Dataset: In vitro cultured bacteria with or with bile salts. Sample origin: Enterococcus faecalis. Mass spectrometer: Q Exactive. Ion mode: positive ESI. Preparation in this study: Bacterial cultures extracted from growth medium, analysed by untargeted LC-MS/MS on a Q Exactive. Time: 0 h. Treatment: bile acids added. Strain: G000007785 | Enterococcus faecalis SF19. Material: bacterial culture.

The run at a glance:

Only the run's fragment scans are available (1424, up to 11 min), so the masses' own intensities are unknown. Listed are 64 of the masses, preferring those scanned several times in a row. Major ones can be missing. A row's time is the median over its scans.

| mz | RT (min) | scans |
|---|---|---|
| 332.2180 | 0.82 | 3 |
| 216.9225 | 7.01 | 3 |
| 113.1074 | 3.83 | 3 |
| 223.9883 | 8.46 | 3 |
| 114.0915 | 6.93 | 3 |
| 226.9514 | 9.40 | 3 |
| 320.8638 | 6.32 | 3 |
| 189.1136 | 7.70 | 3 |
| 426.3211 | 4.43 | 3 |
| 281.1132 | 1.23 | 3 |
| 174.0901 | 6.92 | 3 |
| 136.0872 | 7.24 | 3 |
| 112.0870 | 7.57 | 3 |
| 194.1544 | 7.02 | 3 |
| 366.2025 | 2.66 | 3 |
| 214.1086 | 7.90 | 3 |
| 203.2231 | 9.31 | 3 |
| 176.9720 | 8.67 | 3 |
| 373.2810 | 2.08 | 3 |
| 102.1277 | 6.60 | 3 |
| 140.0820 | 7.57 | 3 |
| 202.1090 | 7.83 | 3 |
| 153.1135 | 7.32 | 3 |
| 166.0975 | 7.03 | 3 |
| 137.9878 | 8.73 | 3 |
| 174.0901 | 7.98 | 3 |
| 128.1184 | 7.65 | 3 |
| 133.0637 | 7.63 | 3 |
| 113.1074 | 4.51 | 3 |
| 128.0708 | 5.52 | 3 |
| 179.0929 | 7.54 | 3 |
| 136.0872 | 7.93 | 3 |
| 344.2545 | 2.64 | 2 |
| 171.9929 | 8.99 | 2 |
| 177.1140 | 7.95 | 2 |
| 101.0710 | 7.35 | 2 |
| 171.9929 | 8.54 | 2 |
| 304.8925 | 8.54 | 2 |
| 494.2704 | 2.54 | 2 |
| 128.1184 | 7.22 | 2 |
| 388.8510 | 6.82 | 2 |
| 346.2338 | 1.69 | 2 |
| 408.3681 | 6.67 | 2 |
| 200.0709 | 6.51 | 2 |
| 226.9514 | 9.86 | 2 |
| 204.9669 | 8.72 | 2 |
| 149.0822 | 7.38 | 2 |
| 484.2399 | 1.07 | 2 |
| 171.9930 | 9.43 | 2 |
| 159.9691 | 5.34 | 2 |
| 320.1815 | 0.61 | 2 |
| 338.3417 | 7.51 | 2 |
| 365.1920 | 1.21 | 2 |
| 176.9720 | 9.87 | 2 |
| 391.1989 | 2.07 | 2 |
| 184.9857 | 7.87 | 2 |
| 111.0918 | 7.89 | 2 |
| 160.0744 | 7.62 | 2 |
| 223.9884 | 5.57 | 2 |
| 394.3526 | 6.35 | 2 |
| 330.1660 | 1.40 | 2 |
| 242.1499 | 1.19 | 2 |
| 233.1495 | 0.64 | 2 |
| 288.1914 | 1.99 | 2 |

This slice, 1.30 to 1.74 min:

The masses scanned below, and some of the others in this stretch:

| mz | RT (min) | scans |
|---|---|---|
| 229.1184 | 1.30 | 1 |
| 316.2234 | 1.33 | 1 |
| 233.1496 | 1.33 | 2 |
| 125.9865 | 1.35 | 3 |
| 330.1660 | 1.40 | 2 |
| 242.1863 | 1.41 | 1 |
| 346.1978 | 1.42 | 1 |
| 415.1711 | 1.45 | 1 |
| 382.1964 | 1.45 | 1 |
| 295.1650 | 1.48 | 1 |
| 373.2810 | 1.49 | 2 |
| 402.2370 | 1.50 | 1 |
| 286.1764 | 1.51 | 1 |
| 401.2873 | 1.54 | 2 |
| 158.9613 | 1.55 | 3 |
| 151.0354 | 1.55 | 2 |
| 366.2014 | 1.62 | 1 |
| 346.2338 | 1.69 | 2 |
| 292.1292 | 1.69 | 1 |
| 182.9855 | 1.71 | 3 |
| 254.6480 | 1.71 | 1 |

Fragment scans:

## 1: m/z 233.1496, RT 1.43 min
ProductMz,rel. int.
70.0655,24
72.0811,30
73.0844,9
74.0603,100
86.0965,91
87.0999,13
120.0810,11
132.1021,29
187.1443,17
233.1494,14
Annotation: Ion C10H21N2O4+, likely [M+H]+ of C10H20N2O4; structure open. Likely class: Carboxylic acids and derivatives.
Possible structures for C10H20N2O4 [M+H]+ (probability):
  Threonylleucine, CC(C)CC(NC(=O)C(N)C(C)O)C(=O)O, p=0.07
  Thr-Ile, CCC(C)C(NC(=O)C(N)C(C)O)C(=O)O, p=0.06
  something else, p=0.87
Peaks:
  70.0655 = C4H8N+
  72.0811 = C4H10N+
  74.0603 = C3H8NO+
  86.0965 = C5H12N+
  120.0810 = C8H10N+
  132.1021 = C6H14NO2+
  187.1443 = C9H19N2O2+
  233.1494 = C10H21N2O4+ (precursor)

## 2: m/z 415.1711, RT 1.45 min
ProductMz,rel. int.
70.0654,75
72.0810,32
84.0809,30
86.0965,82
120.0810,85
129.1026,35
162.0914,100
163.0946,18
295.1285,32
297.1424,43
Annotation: Tentative composition C18H27N2O9+. This spectrum alone may not be enough to confirm it.
Peaks:
  70.0654 = C4H8N+
  72.0810 = C4H10N+
  84.0809 = C5H10N+
  86.0965 = C5H12N+
  120.0810 = C8H10N+
  129.1026 = C6H13N2O+
  162.0914 = C10H12NO+
  295.1285 = C14H19N2O5+

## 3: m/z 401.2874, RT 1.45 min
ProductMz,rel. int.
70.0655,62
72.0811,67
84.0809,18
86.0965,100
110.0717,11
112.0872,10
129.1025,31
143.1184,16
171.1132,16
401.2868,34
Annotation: [M+H]+ of C18H36N6O4; a weak lead is Arg-Ile-Leu, CCC(C)C(NC(=O)C(N)CCCN=C(N)N)C(=O)NC(CC(C)C)C(=O)O or something close to it.
Peaks:
  70.0655 = C4H8N+
  72.0811 = C4H10N+
  84.0809 = C5H10N+
  86.0965 = C5H12N+
  110.0717 = C5H8N3+
  112.0872 = C5H10N3+
  129.1025 = C6H13N2O+
  143.1184 = C7H15N2O+
  171.1132 = C8H15N2O2+
  401.2868 = C18H37N6O4+ (precursor)

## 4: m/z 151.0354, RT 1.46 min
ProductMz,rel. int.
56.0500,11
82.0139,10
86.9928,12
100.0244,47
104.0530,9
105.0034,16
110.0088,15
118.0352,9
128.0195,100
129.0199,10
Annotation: Probably not a sample metabolite as such: magnesium adduct ion, MgC5H7N2O2+.

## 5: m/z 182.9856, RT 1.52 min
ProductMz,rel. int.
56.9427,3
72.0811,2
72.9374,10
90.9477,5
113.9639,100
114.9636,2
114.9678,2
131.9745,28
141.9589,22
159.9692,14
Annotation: Likely inorganic or metal-containing ion.

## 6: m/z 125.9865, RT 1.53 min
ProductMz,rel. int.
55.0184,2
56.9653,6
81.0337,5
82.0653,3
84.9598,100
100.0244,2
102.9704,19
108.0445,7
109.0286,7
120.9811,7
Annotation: Probably not a sample metabolite as such: calcium adduct ion, CaC3H4NO2+.

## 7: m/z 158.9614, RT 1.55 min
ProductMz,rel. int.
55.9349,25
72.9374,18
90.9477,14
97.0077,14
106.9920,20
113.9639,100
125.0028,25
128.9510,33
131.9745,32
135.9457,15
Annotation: Likely salt cluster ion.

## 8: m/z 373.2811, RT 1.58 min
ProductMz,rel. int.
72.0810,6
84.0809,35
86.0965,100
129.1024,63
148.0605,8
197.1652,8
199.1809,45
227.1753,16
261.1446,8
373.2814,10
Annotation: Ion C18H37N4O4+, likely [M+H]+ of C18H36N4O4; structure open. Likely class: Polypeptides.
Possible structures for C18H36N4O4 [M+H]+ (probability):
  Lys-Leu-Leu, CC(C)CC(NC(=O)C(CC(C)C)NC(=O)C(N)CCCCN)C(=O)O, p=0.08
  Lys-Leu-Ile, CCC(C)C(NC(=O)C(CC(C)C)NC(=O)C(N)CCCCN)C(=O)O, p=0.04
  Lys-Ile-Leu, CCC(C)C(NC(=O)C(N)CCCCN)C(=O)NC(CC(C)C)C(=O)O, p=0.04
  Lys-Ile-Ile, CCC(C)C(NC(=O)C(NC(=O)C(N)CCCCN)C(C)CC)C(=O)O, p=0.04
  something else, p=0.80
Peaks:
  72.0810 = C4H10N+
  84.0809 = C5H10N+
  86.0965 = C5H12N+
  129.1024 = C6H13N2O+
  148.0605 = C5H10NO4+
  197.1652 = C11H21N2O+
  199.1809 = C11H23N2O+
  227.1753 = C12H23N2O2+
  373.2814 = C18H37N4O4+ (precursor)

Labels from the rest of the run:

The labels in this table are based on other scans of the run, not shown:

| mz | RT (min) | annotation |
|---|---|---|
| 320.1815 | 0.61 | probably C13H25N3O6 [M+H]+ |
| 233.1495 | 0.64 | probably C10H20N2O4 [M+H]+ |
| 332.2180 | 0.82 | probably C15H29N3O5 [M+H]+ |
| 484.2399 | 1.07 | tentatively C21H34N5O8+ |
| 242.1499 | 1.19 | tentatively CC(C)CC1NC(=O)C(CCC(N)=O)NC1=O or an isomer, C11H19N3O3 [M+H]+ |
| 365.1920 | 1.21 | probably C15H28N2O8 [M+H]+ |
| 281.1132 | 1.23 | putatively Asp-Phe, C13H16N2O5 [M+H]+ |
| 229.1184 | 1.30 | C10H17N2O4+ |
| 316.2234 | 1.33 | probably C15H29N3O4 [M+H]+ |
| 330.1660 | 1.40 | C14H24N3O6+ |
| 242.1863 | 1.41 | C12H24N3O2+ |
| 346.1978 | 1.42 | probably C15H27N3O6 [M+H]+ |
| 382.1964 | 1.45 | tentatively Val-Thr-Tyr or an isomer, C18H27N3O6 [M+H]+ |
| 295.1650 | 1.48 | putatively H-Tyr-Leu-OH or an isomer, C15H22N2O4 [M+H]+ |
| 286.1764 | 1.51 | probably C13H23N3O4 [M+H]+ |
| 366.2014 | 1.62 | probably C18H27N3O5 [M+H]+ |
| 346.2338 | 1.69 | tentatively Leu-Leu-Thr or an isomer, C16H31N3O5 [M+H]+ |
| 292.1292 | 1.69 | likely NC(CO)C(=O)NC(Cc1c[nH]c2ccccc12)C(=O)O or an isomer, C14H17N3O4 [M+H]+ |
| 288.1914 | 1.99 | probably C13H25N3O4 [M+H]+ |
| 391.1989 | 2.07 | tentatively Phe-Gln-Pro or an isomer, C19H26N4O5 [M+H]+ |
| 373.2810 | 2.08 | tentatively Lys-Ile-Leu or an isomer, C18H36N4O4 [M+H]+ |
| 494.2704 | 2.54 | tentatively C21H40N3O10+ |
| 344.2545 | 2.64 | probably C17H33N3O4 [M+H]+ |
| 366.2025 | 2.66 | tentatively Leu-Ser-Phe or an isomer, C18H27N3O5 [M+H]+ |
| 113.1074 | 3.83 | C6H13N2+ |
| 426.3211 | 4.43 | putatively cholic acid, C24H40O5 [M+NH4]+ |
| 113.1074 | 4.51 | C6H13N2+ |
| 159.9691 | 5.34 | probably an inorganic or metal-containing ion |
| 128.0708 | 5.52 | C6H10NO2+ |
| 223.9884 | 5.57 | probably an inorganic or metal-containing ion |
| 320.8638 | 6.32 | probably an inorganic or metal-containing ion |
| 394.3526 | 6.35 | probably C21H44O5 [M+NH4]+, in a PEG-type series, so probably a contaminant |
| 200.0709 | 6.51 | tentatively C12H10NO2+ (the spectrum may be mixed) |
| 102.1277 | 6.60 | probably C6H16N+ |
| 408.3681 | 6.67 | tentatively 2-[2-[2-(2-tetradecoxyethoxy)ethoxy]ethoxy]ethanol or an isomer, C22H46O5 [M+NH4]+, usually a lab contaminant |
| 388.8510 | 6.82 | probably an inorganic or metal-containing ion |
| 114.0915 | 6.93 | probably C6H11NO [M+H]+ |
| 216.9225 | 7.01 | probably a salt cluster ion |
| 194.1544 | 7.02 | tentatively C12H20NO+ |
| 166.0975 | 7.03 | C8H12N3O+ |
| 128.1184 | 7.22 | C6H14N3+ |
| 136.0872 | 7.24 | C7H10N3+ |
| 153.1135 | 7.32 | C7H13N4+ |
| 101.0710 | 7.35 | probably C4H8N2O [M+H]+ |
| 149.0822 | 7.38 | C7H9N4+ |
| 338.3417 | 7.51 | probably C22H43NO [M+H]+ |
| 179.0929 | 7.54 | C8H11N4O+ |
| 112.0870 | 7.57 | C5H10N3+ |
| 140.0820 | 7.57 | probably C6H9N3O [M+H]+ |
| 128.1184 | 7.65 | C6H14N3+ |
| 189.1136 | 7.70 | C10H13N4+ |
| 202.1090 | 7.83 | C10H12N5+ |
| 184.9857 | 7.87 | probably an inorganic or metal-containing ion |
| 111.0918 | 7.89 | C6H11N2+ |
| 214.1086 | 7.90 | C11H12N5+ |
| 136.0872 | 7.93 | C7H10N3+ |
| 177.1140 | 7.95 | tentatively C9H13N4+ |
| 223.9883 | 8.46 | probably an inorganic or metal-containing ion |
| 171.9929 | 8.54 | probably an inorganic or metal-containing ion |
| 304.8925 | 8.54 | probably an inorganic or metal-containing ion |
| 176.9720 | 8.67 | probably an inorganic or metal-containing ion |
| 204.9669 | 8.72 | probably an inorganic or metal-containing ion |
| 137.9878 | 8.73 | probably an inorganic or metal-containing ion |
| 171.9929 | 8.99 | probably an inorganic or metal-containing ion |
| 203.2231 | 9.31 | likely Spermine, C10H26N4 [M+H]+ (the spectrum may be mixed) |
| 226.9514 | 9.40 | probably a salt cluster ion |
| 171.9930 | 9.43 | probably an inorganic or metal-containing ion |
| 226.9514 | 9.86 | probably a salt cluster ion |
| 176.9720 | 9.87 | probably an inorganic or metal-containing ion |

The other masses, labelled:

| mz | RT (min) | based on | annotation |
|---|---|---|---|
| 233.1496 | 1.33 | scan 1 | probably C10H20N2O4 [M+H]+ |
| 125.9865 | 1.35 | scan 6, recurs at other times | probably a calcium adduct ion (perhaps background, or a peak's tail) |
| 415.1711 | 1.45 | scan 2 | tentatively C18H27N2O9+ |
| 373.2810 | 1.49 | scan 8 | probably C18H36N4O4 [M+H]+ |
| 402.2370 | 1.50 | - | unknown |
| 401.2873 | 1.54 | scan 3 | tentatively Arg-Ile-Leu or an isomer, C18H36N6O4 [M+H]+ |
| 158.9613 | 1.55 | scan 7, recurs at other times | probably a salt cluster ion (perhaps background, or a peak's tail) |
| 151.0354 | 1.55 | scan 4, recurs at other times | probably a magnesium adduct ion (perhaps background, or a peak's tail) |
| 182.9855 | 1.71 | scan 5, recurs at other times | probably an inorganic or metal-containing ion (perhaps background, or a peak's tail) |
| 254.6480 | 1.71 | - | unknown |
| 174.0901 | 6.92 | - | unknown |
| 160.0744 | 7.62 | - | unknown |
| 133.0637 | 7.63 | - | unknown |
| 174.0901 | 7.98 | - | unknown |